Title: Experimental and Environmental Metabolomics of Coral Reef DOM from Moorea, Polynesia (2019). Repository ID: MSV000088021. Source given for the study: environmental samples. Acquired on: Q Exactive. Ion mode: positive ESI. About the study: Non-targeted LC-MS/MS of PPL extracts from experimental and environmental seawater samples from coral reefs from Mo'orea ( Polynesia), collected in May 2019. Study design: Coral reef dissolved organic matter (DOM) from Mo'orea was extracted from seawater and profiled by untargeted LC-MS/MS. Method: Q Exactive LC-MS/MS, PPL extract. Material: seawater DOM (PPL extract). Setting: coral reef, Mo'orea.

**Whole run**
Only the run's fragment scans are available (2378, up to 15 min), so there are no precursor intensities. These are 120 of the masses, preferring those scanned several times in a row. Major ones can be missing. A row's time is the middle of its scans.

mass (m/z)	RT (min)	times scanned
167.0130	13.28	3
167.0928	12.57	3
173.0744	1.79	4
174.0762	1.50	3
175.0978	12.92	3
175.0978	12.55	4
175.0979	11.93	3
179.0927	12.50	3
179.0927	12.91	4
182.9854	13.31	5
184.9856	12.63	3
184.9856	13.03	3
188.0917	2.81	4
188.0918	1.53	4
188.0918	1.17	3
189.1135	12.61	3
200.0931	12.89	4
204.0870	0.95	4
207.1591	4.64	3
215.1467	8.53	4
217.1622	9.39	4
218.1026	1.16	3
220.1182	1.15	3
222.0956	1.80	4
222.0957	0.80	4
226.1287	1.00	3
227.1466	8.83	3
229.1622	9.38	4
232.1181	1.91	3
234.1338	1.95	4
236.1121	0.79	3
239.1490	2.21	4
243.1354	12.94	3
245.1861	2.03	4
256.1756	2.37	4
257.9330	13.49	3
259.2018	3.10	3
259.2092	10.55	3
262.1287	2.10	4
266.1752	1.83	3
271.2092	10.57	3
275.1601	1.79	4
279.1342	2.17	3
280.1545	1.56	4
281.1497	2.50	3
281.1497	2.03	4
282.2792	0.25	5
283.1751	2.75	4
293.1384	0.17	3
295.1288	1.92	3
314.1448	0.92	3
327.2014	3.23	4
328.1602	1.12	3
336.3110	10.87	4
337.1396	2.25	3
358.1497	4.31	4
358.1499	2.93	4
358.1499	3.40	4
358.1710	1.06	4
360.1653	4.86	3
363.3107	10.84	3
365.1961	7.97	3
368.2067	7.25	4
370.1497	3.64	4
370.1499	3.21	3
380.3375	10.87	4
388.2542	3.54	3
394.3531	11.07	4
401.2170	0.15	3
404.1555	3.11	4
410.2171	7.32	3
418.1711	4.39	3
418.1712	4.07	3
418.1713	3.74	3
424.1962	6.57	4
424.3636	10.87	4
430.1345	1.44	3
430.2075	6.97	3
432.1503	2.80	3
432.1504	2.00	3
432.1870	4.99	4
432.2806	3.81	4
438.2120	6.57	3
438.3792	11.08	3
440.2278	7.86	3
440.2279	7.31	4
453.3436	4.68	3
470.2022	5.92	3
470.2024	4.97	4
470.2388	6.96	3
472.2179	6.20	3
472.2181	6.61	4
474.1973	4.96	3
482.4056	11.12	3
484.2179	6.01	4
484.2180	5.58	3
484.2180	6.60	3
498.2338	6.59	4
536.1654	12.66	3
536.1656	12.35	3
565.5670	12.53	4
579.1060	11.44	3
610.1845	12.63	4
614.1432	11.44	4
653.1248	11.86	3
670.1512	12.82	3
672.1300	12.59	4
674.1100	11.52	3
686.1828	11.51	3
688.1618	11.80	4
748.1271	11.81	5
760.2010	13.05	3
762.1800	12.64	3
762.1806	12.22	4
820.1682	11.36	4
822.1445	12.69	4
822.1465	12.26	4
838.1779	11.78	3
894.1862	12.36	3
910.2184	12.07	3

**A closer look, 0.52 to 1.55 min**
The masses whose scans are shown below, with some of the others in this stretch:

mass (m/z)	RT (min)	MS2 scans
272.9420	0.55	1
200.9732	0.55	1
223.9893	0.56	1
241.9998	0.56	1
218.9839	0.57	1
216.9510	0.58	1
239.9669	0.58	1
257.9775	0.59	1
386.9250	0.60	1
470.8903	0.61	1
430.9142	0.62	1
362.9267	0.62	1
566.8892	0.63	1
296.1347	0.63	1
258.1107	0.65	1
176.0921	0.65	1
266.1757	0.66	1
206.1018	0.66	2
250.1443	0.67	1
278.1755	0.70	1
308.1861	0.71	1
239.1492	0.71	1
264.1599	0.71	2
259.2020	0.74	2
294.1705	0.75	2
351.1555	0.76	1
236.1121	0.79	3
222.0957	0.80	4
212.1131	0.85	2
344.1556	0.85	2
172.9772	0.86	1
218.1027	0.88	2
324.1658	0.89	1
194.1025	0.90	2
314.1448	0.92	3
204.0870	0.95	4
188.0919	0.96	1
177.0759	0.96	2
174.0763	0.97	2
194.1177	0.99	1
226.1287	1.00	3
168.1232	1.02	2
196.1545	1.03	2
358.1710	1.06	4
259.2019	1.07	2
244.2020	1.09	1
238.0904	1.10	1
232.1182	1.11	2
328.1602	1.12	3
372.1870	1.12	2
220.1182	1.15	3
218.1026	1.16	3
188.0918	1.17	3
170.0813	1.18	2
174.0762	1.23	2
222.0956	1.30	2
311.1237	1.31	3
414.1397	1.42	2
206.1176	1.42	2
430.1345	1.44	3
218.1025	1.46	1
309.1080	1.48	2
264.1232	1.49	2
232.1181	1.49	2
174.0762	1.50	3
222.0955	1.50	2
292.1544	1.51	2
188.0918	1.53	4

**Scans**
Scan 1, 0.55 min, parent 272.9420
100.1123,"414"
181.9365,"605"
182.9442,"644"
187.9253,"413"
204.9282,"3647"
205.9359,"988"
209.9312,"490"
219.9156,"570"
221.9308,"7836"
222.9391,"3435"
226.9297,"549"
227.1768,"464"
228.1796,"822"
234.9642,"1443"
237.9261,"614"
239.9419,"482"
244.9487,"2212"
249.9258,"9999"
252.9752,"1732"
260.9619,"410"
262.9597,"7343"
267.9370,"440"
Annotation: Likely inorganic or metal-containing ion. (p = 0.80)

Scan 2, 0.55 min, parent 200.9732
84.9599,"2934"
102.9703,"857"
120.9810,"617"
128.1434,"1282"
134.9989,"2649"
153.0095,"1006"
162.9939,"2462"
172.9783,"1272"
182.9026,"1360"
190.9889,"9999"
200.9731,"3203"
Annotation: Reads as calcium adduct ion (CaC8H3NO3+). (p = 0.93)

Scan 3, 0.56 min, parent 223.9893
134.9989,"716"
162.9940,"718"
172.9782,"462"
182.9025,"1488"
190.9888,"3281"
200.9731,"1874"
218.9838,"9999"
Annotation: Likely metal adduct ion. (p = 0.58)

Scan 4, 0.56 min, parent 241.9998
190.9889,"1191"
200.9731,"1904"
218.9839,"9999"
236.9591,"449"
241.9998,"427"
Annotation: Likely inorganic or metal-containing ion. (p = 0.80)

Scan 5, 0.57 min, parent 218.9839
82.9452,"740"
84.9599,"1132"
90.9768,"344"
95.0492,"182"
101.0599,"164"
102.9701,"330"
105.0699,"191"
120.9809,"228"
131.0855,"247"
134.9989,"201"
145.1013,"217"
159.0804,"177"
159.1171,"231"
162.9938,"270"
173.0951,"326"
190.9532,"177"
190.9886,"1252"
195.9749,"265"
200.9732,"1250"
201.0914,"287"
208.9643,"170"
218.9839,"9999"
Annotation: Likely inorganic or metal-containing ion. A better scan would help confirm this. (p = 0.78)

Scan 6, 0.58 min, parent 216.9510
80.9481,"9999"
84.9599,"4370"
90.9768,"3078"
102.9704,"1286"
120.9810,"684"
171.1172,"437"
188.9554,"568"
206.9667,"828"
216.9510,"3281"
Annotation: Likely inorganic or metal-containing ion. (p = 0.80)

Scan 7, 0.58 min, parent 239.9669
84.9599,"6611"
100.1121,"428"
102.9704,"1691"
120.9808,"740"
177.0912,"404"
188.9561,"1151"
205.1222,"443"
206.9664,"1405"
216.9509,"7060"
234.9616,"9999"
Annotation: Likely inorganic or metal-containing ion. (p = 0.80)

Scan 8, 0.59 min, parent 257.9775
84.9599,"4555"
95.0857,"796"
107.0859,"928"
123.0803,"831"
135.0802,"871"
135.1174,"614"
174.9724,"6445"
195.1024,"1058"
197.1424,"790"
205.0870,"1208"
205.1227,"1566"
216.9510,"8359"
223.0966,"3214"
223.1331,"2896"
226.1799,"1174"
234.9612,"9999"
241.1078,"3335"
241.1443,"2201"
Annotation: Likely inorganic or metal-containing ion. (p = 0.80)

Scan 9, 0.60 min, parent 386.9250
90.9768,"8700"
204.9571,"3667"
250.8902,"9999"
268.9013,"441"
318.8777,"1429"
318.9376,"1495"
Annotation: Likely inorganic or metal-containing ion. (p = 0.80)

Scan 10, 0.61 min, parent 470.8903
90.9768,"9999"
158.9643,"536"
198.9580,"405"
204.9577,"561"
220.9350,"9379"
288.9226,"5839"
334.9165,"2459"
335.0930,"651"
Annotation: Likely inorganic or metal-containing ion. (p = 0.80)

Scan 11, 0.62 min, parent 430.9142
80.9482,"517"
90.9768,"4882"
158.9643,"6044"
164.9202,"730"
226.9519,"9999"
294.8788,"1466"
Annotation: Likely salt cluster ion. (p = 0.84)

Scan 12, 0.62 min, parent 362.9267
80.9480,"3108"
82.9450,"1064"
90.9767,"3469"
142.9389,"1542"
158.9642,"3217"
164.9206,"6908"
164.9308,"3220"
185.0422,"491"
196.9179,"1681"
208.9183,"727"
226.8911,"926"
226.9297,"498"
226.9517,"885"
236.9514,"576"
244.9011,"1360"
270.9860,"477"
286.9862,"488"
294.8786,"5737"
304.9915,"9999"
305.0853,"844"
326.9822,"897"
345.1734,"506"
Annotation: Likely salt cluster ion. (p = 0.80)

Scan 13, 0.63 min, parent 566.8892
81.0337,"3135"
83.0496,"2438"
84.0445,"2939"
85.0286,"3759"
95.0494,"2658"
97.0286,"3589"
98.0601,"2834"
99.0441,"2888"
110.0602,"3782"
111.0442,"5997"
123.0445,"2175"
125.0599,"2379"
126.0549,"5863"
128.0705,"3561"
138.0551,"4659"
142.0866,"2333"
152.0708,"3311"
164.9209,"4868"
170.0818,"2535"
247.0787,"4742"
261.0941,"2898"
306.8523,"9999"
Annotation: Likely salt cluster ion. A better scan would help confirm this. (p = 0.78)

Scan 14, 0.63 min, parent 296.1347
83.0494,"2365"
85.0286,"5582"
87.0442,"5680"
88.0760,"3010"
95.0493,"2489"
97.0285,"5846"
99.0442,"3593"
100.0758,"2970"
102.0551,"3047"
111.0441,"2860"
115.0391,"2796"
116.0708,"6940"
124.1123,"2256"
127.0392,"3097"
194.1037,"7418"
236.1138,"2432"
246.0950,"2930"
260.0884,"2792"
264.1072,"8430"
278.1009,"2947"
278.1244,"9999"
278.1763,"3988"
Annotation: C11H22NO8+; most likely C11H21NO8 as [M+H]+. No structure assigned. A better scan would help confirm this. (p = 0.72).
Peak formulas, by exact mass: 83.0494: C5H7O+ | 85.0286: C4H5O2+ | 87.0442: C4H7O2+ | 88.0760: C4H10NO+ | 95.0493: C6H7O+ | 97.0285: C5H5O2+ | 99.0442: C5H7O2+ | 100.0758: C5H10NO+ | 102.0551: C4H8NO2+ | 111.0441: C6H7O2+ | 115.0391: C5H7O3+ | 116.0708: C5H10NO2+ | 124.1123: C8H14N+ | 127.0392: C6H7O3+ | 236.1138: C9H18NO6+ (loss of C2H4O2) | 260.0884: C11H16O7+• | 264.1072: C10H18NO7+ (loss of CH4O) | 278.1244: C11H20NO7+ (loss of H2O)

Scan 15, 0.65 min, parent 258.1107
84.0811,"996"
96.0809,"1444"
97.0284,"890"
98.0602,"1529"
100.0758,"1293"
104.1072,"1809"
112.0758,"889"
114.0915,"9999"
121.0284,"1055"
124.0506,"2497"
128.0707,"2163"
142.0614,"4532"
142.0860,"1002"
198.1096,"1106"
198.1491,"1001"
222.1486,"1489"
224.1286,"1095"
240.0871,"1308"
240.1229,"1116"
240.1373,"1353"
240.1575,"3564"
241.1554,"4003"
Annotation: Ion formula probably C8H21NO6P+. A better scan would help confirm this.

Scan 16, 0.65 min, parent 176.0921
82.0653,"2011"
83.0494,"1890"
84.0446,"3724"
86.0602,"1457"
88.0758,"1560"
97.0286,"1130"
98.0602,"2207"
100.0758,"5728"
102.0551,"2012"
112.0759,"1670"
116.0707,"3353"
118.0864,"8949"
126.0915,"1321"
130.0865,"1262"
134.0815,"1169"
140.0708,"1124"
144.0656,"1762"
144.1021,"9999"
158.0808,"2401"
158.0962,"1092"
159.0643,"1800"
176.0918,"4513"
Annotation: Composition C7H14NO4+; not identified further. (p = 1.00).
Peak formulas, by exact mass: 82.0653: C5H8N+ (loss of C2H6O4) | 83.0494: C5H7O+ (loss of C2H7NO3) | 84.0446: C4H6NO+ (loss of C3H8O3) | 86.0602: C4H8NO+ (loss of C3H6O3) | 88.0758: C4H10NO+ (loss of C3H4O3) | 97.0286: C5H5O2+ | 98.0602: C5H8NO+ (loss of C2H6O3) | 100.0758: C5H10NO+ (loss of C2H4O3) | 102.0551: C4H8NO2+ (loss of C3H6O2) | 112.0759: C6H10NO+ (loss of CH2O2 + H2O) | 116.0707: C5H10NO2+ (loss of C2H4O2) | 118.0864: C5H12NO2+ (loss of C2H2O2) | 130.0865: C6H12NO2+ (loss of CH2O2) | 134.0815: C5H12NO3+ (loss of C2H2O) | 140.0708: C7H10NO2+ (loss of 2 H2O) | 144.0656: C6H10NO3+ (loss of CH4O) | 158.0808: C7H12NO3+ (loss of H2O) | 159.0643: C7H11O4+ (loss of NH3) | 176.0918: precursor

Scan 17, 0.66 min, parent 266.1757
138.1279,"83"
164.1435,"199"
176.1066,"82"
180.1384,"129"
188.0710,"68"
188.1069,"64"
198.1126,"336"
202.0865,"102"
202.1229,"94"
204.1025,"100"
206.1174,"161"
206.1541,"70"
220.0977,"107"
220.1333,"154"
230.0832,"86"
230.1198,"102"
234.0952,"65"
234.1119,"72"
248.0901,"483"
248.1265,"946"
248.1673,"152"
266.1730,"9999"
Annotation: Neutral losses: C2H6O to 220.1333, C5H8 to 198.1126. By mass alone: 164.1435 C11H18N+, 138.1279 C9H16N+.

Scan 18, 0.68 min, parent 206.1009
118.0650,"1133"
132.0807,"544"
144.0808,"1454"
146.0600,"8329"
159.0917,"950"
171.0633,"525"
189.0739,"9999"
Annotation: C12H16NS+; most likely C12H15NS as [M+H]+. No structure assigned. (p = 0.75).
Peak formulas, by exact mass: 118.0650: C8H8N+ (loss of C4H8S) | 132.0807: C9H10N+ (loss of C3H6S) | 144.0808: C10H10N+ (loss of C2H6S) | 189.0739: C12H13S+ (loss of NH3)

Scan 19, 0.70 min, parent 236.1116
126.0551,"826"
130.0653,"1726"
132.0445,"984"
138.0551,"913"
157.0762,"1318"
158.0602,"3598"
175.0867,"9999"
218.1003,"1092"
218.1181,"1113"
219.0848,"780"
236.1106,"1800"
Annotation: Neutral losses: H2O to 218.1003. By mass alone: 130.0653 C9H8N+. Often a marker: 130.0653 (indole methylene); isomers are possible.

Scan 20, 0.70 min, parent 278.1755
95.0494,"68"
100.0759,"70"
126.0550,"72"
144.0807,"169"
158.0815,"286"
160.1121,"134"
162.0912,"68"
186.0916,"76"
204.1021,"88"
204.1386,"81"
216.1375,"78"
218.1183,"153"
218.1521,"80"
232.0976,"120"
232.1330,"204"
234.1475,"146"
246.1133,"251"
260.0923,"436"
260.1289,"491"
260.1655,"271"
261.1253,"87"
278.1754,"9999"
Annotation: Ion formula probably C16H24NO3+. (p = 0.85).
Peak formulas, by exact mass: 95.0494: C6H7O+ | 100.0759: C5H10NO+ | 126.0550: C6H8NO2+ | 144.0807: C10H10N+ | 158.0815: C7H12NO3+ | 160.1121: C11H14N+ | 162.0912: C10H12NO+ | 204.1021: C12H14NO2+ (loss of C4H10O) | 204.1386: C13H18NO+ (loss of C3H6O2) | 216.1375: C14H18NO+ (loss of C2H6O2) | 218.1183: C13H16NO2+ (loss of C3H8O) | 232.1330: C14H18NO2+ (loss of C2H6O) | 260.1655: C16H22NO2+ (loss of H2O) | 278.1754: precursor

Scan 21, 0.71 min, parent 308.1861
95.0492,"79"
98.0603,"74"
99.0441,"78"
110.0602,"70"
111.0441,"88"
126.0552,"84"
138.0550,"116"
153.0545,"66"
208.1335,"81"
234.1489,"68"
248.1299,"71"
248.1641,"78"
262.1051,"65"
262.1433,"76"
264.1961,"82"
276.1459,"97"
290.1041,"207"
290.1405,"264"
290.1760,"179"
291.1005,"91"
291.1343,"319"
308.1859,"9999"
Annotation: Composition C17H26NO4+; not identified further. A better scan would help confirm this. (p = 0.94).
Peak formulas, by exact mass: 95.0492: C6H7O+ | 98.0603: C5H8NO+ | 99.0441: C5H7O2+ | 110.0602: C6H8NO+ | 111.0441: C6H7O2+ | 126.0552: C6H8NO2+ | 138.0550: C7H8NO2+ | 153.0545: C8H9O3+ | 208.1335: C12H18NO2+ | 234.1489: C14H20NO2+ (loss of C3H6O2) | 248.1641: C15H22NO2+ (loss of C2H4O2) | 262.1433: C15H20NO3+ (loss of C2H6O) | 264.1961: C16H26NO2+ (loss of CO2) | 290.1760: C17H24NO3+ (loss of H2O) | 308.1859: precursor

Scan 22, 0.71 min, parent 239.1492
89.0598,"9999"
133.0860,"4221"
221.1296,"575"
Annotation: [M+H]+ of C10H22O6, probably pentaethylene glycol, OCCOCCOCCOCCOCCO. (p = 0.83). Class: Organooxygen compounds.
Peak formulas, by exact mass: 89.0598: C4H9O2+ | 133.0860: C6H13O3+
Possible structures for C10H22O6 [M+H]+ (probability): pentaethylene glycol, OCCOCCOCCOCCOCCO: 0.83 | not listed: 0.17

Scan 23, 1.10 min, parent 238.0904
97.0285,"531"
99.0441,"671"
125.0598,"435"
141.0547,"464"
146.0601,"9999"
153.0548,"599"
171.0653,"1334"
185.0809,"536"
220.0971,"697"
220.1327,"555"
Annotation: Composition C11H13N2O4+; not identified further. The selected precursor is its M+1 isotope peak. (p = 0.96)

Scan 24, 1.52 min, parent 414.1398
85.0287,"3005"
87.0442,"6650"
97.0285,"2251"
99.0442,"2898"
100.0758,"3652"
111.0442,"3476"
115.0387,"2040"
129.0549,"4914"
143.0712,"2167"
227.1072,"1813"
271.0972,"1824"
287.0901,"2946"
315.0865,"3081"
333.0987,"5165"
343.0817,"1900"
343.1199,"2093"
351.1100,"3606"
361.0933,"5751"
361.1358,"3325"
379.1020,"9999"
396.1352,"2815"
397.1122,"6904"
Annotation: Composition C18H24NO10+; not identified further. (p = 0.98).
Peak formulas, by exact mass: 85.0287: C4H5O2+ | 87.0442: C4H7O2+ | 97.0285: C5H5O2+ | 99.0442: C5H7O2+ | 111.0442: C6H7O2+ | 115.0387: C5H7O3+ | 129.0549: C6H9O3+ | 143.0712: C7H11O3+ | 227.1072: C15H15O2+ | 271.0972: C16H15O4+ | 315.0865: C17H15O6+ | 343.0817: C18H15O7+ | 379.1020: C18H19O9+ (loss of H2O + NH3) | 397.1122: C18H21O10+ (loss of NH3)

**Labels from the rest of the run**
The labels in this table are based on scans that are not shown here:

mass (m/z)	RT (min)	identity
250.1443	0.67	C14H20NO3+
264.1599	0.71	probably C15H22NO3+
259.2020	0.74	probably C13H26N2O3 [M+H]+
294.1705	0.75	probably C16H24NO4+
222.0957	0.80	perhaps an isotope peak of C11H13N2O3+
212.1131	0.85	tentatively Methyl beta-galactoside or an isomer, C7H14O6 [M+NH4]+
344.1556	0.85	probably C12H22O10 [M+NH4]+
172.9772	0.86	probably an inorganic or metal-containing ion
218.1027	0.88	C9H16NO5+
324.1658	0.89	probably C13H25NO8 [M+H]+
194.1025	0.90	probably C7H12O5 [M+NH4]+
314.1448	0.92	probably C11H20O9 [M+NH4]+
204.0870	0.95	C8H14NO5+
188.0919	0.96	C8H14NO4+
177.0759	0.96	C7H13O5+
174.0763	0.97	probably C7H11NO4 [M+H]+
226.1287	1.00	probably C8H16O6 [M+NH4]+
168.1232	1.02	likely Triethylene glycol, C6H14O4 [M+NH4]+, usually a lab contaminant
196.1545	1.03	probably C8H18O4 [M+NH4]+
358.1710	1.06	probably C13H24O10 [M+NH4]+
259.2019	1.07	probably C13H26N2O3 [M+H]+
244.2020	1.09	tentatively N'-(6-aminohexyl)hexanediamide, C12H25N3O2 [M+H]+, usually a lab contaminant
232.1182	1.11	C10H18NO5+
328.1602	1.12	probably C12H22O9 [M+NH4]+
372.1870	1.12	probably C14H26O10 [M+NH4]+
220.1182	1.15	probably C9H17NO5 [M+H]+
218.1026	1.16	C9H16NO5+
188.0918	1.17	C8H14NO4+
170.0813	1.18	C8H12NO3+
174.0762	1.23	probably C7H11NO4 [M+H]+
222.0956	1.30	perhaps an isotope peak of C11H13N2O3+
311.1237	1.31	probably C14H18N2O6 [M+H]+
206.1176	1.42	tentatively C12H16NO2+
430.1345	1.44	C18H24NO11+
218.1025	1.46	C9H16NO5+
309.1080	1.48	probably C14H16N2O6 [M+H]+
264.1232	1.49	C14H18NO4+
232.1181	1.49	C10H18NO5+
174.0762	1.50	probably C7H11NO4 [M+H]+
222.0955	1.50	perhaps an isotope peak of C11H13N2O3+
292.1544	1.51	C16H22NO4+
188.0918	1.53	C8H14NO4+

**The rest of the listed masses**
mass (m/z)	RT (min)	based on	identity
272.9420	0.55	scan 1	probably an inorganic or metal-containing ion
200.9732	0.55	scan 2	probably a calcium adduct ion
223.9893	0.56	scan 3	probably a metal adduct ion
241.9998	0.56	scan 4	probably an inorganic or metal-containing ion
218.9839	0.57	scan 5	probably an inorganic or metal-containing ion
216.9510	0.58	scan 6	probably an inorganic or metal-containing ion
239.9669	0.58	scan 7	probably an inorganic or metal-containing ion
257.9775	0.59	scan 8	probably an inorganic or metal-containing ion
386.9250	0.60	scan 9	probably an inorganic or metal-containing ion
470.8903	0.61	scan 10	probably an inorganic or metal-containing ion
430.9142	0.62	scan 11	probably a salt cluster ion
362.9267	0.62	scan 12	probably a salt cluster ion
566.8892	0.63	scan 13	probably a salt cluster ion
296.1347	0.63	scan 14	probably C11H21NO8 [M+H]+
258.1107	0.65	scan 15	tentatively C8H21NO6P+
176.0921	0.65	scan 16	C7H14NO4+
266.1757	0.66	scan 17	not assigned
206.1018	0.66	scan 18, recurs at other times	probably C12H15NS [M+H]+ (perhaps background, or a peak's tail)
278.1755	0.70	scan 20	tentatively C16H24NO3+
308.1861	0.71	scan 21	probably C17H26NO4+
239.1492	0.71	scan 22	likely pentaethylene glycol, C10H22O6 [M+H]+, usually a lab contaminant
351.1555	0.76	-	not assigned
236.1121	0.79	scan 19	not assigned
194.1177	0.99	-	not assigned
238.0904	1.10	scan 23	perhaps an isotope peak of C11H13N2O4+
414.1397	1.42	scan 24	C18H24NO10+